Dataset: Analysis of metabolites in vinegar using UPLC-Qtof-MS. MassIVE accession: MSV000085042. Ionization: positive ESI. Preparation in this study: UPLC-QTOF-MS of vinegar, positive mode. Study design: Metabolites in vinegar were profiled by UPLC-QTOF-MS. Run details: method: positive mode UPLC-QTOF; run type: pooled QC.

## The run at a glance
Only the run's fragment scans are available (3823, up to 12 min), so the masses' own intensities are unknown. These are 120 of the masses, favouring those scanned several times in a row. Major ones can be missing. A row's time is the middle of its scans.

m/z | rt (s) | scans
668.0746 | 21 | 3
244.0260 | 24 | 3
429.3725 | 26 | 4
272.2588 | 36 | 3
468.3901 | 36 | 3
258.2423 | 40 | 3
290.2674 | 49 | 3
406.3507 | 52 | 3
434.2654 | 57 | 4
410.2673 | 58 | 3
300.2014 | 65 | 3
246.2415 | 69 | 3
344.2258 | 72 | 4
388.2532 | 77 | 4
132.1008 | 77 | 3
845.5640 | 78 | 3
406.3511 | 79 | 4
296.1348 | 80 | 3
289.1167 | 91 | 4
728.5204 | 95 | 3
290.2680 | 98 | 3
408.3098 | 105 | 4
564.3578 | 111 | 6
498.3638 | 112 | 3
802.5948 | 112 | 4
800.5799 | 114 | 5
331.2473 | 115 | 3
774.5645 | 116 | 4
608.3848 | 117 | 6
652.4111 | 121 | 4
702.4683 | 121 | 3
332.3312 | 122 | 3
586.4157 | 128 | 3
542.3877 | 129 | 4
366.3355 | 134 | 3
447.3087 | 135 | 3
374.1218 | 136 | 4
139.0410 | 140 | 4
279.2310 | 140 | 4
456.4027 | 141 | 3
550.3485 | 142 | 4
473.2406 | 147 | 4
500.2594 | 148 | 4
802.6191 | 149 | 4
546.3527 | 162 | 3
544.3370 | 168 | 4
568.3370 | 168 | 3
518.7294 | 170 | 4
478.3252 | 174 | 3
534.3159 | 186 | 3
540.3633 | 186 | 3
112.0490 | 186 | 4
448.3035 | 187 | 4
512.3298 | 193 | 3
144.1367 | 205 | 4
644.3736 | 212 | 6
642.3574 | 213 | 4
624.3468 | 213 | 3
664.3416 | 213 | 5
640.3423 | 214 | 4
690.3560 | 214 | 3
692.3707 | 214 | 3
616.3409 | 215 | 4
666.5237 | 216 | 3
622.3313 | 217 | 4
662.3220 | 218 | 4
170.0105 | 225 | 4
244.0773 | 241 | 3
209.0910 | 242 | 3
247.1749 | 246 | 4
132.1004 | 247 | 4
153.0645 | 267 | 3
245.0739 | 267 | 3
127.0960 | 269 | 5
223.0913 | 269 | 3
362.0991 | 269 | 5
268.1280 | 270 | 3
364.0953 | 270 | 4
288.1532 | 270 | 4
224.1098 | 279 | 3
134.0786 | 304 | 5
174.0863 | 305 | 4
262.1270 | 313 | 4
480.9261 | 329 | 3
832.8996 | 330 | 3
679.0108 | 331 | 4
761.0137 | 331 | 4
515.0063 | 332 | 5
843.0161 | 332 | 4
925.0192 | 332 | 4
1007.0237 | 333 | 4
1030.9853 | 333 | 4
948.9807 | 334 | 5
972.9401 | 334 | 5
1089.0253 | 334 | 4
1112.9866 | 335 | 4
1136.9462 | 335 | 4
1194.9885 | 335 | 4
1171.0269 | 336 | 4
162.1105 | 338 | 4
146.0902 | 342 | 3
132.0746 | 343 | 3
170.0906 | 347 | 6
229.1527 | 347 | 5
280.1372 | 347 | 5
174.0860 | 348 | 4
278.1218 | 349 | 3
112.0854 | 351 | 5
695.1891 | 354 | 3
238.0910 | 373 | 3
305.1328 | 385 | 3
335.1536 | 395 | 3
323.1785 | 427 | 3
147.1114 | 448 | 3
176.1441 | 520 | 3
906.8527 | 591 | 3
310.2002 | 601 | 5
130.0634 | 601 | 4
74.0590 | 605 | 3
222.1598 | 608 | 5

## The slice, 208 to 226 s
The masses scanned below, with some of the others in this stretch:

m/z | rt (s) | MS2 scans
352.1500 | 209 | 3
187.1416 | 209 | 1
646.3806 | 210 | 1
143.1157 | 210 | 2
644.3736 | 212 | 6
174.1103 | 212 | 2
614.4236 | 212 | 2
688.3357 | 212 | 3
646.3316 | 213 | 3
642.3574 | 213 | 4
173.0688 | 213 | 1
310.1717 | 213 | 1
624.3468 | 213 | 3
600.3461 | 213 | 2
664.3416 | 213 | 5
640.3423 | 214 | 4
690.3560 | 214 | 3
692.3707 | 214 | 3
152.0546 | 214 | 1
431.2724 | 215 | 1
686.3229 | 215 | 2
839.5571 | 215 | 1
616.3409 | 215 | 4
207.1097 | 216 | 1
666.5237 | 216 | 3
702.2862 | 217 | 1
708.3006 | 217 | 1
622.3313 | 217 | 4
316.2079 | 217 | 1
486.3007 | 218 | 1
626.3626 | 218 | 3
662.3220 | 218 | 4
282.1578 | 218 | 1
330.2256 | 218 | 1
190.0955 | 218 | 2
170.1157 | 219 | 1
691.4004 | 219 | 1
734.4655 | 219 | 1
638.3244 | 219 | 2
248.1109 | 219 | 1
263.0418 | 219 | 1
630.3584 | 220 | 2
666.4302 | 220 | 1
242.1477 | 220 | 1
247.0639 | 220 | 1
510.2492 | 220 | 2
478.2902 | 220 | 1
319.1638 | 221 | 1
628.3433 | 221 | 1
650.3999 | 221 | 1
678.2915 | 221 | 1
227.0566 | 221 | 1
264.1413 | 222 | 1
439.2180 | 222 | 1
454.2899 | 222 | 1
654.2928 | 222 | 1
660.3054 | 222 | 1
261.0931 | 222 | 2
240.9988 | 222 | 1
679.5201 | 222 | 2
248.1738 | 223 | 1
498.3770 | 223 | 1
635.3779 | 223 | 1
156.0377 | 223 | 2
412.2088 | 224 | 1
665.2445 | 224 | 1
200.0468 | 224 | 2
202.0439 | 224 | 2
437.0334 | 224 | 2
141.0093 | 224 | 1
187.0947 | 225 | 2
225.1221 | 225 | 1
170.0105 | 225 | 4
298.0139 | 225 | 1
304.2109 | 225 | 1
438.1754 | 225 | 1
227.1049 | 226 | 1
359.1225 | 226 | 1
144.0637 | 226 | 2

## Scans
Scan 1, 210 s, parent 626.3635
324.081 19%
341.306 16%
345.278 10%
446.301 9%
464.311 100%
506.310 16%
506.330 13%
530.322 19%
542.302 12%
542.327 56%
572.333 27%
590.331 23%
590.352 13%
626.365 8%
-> Precursor loses 3 H2O to 572.333, C6H10O5 to 464.311. No formula scored well. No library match.

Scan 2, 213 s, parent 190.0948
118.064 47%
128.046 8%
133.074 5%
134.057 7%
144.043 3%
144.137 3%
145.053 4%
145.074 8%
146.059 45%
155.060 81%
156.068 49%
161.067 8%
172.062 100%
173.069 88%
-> C10H12N3O+; most likely C10H11N3O as [M+H]+. No structure assigned. (p = 0.75).
Peak assignments:
  118.064: C8H8N+ (loss of C2H4N2O)
  133.074: C8H9N2+ (loss of C2H3NO)
  145.074: C9H9N2+ (loss of CH3NO)
  146.059: C9H8NO+ (loss of CH4N2)
  155.060: C10H7N2+ (loss of H2O + NH3)
  173.069: C10H9N2O+ (loss of NH3)

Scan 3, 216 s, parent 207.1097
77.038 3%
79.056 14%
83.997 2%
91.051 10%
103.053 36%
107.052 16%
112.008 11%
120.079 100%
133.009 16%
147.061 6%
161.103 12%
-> C11H15N2O2+; most likely C11H14N2O2 as [M+H]+. No structure assigned. (p = 0.96). Class: Carboxylic acids and derivatives.
Peak assignments:
  91.051: C2H7N2O2+
  103.053: C8H7+
  120.079: C8H10N+ (loss of C3H5NO2)
Structure candidates for C11H14N2O2 [M+H]+, most likely first:
  CC(N)=NC(Cc1ccccc1)C(=O)O (in silico) (0.17)
  none of these (0.83)

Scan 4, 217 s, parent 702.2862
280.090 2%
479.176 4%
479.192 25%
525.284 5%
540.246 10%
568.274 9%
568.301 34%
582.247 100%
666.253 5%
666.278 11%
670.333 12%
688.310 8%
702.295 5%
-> Tentative formulas, best first: C37H43F3NO9+, score 0.81. The first would be C37H42F3NO9 as [M+H]+. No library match.

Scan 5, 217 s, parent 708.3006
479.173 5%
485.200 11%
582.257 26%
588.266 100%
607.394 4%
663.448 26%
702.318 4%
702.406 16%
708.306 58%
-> Tentative formulas, best first: C31H50NO17+, score 0.14. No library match.

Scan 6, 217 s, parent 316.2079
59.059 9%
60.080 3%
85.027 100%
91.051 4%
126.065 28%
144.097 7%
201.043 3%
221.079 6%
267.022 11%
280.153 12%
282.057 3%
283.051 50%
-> Level 3: CAR 9:1;O | C16H29NO5 | [M+H]+.
Peak assignments:
  85.027: C4H5O2+

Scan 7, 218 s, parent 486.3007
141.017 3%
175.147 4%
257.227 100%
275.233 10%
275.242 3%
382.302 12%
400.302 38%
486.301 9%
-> Precursor loses C3H2O3 to 400.302. Tentative formulas, best first: C25H44NO8+, score 0.20. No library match.

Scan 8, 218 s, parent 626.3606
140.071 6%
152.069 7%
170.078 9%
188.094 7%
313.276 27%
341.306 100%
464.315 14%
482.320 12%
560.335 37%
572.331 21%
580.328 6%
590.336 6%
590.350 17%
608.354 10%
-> Precursor loses H2O to 608.354, 3 H2O to 572.331. Tentative formulas, best first: C36H52NO8+, score 0.47. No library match.

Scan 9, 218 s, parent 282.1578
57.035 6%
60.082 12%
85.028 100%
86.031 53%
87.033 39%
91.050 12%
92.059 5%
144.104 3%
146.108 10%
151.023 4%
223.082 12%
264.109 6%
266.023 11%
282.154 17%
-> Precursor loses C3H9N to 223.082. Small ions: 60.082 C3H10N+. No formula scored well. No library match.

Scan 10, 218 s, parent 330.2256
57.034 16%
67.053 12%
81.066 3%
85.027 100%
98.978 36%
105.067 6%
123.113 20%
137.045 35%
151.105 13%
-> Best ion formula, uncertain: C17H32NO5+. (p = 0.71). Class: Fatty Acyls.
Peak assignments:
  57.034: C3H5O+
  67.053: C5H7+
  85.027: C4H5O2+
  137.045: C4H9O5+

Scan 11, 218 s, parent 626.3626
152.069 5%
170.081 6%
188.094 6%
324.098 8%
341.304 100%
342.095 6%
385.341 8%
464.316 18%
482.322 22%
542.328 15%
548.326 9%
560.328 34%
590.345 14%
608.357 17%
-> Precursor loses H2O to 608.357, 2 H2O to 590.345, C6H10O5 to 464.316. No formula scored well. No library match.

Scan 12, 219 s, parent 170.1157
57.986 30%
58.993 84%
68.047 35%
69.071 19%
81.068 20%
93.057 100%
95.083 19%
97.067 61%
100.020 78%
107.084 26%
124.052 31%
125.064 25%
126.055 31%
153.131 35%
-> Best ion formula, uncertain: C9H16NO2+. Some main peaks are unassigned, so the spectrum may be mixed.

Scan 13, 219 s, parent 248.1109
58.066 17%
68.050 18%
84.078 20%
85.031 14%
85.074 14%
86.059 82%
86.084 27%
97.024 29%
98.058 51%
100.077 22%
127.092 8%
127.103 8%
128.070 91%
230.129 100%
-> Best ion formula, uncertain: C10H18NO6+. (p = 0.63).
Peak assignments:
  58.066: C3H8N+
  68.050: C4H6N+
  86.059: C4H8NO+
  98.058: C5H8NO+
  100.077: C5H10NO+
  128.070: C6H10NO2+

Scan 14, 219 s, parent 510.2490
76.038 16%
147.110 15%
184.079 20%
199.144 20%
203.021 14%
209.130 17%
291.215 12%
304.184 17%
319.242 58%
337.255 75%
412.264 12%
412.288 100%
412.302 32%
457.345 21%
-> The ion is C26H40NO7S+.

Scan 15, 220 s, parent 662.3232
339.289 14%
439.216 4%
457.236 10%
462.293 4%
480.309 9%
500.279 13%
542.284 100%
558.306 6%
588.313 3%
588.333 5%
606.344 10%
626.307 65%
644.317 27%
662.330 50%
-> Precursor loses H2O to 644.317, 2 H2O to 626.307. No formula scored well. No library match.

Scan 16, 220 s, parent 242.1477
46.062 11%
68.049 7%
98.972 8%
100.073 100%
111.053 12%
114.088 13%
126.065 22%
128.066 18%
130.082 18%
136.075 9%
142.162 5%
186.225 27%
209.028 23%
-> Best ion formula, uncertain: C11H20N3O3+. This ion alone may not settle the call. (p = 0.85).
Peak assignments:
  68.049: C4H6N+
  100.073: C5H10NO+
  111.053: C5H7N2O+
  126.065: C5H8N3O+
  136.075: C8H10NO+

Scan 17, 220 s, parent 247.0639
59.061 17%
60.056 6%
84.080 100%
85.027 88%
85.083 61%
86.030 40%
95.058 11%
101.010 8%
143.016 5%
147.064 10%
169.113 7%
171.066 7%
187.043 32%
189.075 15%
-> Precursor loses C2H4O2 to 187.043. No formula scored well. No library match.

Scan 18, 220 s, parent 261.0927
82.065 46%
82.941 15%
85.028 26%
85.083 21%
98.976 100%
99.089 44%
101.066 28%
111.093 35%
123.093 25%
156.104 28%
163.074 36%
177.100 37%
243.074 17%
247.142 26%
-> Small ions: 99.089 C5H11N2+, 82.065 C5H8N+. No formula scored well. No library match.

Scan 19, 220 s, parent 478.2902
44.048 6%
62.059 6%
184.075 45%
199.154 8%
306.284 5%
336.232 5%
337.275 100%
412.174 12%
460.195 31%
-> Precursor ion composition C23H45NO7P+; no structure assigned.
Peak assignments:
  44.048: C2H6N+
  62.059: C2H8NO+
  184.075: C12H10NO+
  337.275: C21H37O3+

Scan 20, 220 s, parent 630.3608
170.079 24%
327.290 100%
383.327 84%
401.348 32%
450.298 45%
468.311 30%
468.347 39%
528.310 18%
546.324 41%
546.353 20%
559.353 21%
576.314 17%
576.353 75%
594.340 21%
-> Precursor loses 2 H2O to 594.340, C6H10O5 to 468.311, C6H12O6 to 450.298. Tentative formulas, best first: C35H52NO9+, score 0.24. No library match.

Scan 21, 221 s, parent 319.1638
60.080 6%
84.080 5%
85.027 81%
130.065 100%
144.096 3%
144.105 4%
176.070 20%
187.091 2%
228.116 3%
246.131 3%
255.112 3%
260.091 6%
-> [M+H]+ of C17H22N2O4; best candidate, uncertain: C[N+](C)(C)CC(CC(=O)[O-])OC(=O)Cc1c[nH]c2ccccc12. (p = 0.62). Class: Indoles and derivatives.
Peak assignments:
  60.080: C3H10N+
  84.080: C5H10N+
  85.027: C4H5O2+
  130.065: C9H8N+
  176.070: C10H10NO2+
  260.091: C14H14NO4+ (loss of C3H9N)
Structure candidates for C17H22N2O4 [M+H]+, most likely first:
  C[N+](C)(C)CC(CC(=O)[O-])OC(=O)Cc1c[nH]c2ccccc12 (0.62)
  none of these (0.38)

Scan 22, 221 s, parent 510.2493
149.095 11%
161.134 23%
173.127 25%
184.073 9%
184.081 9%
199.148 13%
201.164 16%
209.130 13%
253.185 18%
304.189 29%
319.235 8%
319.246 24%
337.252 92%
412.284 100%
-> The ion is C26H40NO7S+. This scan alone may not settle the call. (p = 0.92).
Peak assignments:
  149.095: C10H13O+
  161.134: C9H21S+
  184.081: C5H14NO6+
  209.130: C16H17+
  412.284: C26H38NO3+ (loss of H2O4S)

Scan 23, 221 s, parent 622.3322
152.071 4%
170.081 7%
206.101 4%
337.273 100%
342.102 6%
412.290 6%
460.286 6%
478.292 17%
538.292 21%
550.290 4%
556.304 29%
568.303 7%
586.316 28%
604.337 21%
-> Precursor loses 2 H2O to 586.316. Tentative formulas, best first: C36H48NO8+, score 0.11. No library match.

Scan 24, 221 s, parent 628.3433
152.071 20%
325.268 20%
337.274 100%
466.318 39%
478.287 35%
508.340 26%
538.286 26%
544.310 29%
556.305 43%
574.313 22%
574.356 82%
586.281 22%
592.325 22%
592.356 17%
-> Precursor loses 2 H2O to 592.325, 3 H2O to 574.313. No formula scored well. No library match.

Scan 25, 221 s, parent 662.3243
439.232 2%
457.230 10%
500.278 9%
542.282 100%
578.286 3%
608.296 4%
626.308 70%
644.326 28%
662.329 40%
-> Precursor loses 2 H2O to 626.308. Tentative formulas, best first: C29H53NNaO14+, score 0.10. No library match.

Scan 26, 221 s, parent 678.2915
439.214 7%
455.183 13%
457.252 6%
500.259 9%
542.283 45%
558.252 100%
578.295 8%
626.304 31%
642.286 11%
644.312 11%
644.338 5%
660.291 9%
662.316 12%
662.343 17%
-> Tentative formulas, best first: C30H48NO16+, score 0.25. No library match.

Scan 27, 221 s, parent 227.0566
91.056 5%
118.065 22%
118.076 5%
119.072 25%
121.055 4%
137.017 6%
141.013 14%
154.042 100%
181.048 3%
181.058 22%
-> C10H12ClN2O2+; most likely C10H11ClN2O2 as [M+H]+. No structure assigned. (p = 0.83).
Peak assignments:
  118.065: C8H8N+
  154.042: C8H9ClN+ (loss of C2H3NO2)

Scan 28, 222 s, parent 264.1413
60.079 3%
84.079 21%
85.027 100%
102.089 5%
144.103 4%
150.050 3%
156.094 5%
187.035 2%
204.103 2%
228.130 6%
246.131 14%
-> Lipid: CAR 4:0;O2 (C11H21NO6, [M+H]+).
Peak assignments:
  84.079: C5H10N+
  85.027: C4H5O2+
  102.089: C5H12NO+
  246.131: C11H20NO5+ (loss of H2O)

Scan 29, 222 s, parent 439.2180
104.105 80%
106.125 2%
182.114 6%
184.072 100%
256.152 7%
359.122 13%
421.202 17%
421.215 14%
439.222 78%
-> Small ions: 104.105 C5H14NO+. Commonly read as 104.105 (choline), though other structures fit. Tentative formulas, best first: C25H31N2O5+, score 0.09. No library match.

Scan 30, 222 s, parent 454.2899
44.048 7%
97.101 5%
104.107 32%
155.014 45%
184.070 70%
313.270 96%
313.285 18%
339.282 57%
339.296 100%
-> The ion is C21H45NO7P+. (p = 0.97). Class: Glycerophospholipids.
Peak assignments:
  44.048: C2H6N+
  97.101: C7H13+
  104.107: C5H14NO+
  184.070: C5H15NO4P+
  313.270: C19H37O3+

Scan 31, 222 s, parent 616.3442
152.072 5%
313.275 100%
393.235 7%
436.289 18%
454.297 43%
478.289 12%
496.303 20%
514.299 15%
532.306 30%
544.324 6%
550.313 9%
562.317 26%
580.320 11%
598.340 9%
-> Precursor loses 2 H2O to 580.320, 3 H2O to 562.317, C6H10O5 to 454.297. Tentative formulas, best first: C34H50NO9+, score 0.23; C31H54NO9S+, score 0.11. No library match.

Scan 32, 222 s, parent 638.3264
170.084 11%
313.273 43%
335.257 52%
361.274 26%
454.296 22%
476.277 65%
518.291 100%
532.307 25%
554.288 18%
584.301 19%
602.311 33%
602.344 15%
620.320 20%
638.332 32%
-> Precursor loses H2O to 620.320, 2 H2O to 602.311, 3 H2O to 584.301, C6H10O5 to 476.277. Tentative formulas, best first: C29H53NO12P+, score 0.24; C36H48NO9+, score 0.17. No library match.

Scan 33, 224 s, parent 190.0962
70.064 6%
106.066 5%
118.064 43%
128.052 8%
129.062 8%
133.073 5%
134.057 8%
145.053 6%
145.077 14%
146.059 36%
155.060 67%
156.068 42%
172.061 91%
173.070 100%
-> C10H12N3O+; most likely C10H11N3O as [M+H]+. No structure assigned. (p = 0.74).
Peak assignments:
  70.064: C4H8N+
  106.066: C7H8N+ (loss of C3H4N2O)
  118.064: C8H8N+ (loss of C2H4N2O)
  146.059: C9H8NO+ (loss of CH4N2)
  155.060: C10H7N2+ (loss of H2O + NH3)
  173.070: C10H9N2O+ (loss of NH3)

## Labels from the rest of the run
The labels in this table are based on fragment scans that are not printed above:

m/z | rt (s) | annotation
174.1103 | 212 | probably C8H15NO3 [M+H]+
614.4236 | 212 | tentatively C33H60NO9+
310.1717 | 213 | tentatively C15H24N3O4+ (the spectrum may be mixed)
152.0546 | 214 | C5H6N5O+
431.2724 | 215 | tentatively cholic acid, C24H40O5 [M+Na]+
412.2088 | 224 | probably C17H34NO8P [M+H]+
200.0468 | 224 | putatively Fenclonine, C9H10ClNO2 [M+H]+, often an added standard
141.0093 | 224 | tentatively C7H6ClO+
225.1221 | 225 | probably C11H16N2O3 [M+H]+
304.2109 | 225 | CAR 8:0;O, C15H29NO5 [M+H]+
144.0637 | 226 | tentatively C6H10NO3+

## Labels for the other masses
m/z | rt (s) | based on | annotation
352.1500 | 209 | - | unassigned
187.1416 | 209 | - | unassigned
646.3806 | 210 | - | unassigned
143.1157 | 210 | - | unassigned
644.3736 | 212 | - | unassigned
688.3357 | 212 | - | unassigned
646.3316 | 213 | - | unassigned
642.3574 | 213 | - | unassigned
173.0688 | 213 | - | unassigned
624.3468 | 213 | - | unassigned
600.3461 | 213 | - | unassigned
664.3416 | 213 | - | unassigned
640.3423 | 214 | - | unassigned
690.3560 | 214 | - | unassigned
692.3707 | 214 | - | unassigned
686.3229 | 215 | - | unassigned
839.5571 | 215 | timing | probably [2M+Na]+ of the molecule that gives 431.2724 (tentatively cholic acid)
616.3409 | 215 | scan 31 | unassigned
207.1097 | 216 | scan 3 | probably C11H14N2O2 [M+H]+
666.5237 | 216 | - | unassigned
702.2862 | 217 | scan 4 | unassigned
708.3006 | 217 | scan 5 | unassigned
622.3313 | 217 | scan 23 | unassigned
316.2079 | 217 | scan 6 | CAR 9:1;O, C16H29NO5 [M+H]+
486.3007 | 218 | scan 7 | unassigned
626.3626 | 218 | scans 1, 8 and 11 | unassigned
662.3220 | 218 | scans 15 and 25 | unassigned
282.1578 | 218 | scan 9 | unassigned
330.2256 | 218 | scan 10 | tentatively C17H32NO5+
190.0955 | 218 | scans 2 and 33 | probably C10H11N3O [M+H]+
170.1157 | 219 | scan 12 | tentatively C9H16NO2+ (the spectrum may be mixed)
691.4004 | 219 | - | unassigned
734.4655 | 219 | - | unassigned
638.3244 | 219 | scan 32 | unassigned
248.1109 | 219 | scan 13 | tentatively C10H18NO6+
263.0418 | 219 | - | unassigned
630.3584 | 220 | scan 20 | unassigned
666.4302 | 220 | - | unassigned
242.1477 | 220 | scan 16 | tentatively C11H20N3O3+
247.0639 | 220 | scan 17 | unassigned
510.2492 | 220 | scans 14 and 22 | probably C26H40NO7S+
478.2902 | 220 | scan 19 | C23H45NO7P+
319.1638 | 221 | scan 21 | tentatively C[N+](C)(C)CC(CC(=O)[O-])OC(=O)Cc1c[nH]c2ccccc12, C17H22N2O4 [M+H]+
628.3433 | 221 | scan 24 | unassigned
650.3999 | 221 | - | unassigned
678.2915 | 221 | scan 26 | unassigned
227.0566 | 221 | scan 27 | probably C10H11ClN2O2 [M+H]+
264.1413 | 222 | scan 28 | CAR 4:0;O2, C11H21NO6 [M+H]+
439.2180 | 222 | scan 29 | unassigned
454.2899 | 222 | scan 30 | C21H45NO7P+
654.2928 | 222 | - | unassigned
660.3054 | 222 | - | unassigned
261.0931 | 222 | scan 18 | unassigned
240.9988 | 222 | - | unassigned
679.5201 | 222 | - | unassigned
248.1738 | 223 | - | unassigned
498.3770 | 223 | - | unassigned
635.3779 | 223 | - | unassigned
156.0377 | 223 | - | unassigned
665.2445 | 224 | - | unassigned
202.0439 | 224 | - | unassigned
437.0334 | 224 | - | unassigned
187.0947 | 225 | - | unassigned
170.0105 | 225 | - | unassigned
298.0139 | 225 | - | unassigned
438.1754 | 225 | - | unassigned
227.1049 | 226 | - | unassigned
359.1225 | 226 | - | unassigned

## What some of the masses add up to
- At 215 s, 2 masses probably come from one molecule, tentatively cholic acid (C24H40O5): 431.2724 [M+Na]+ and 839.5571 [2M+Na]+.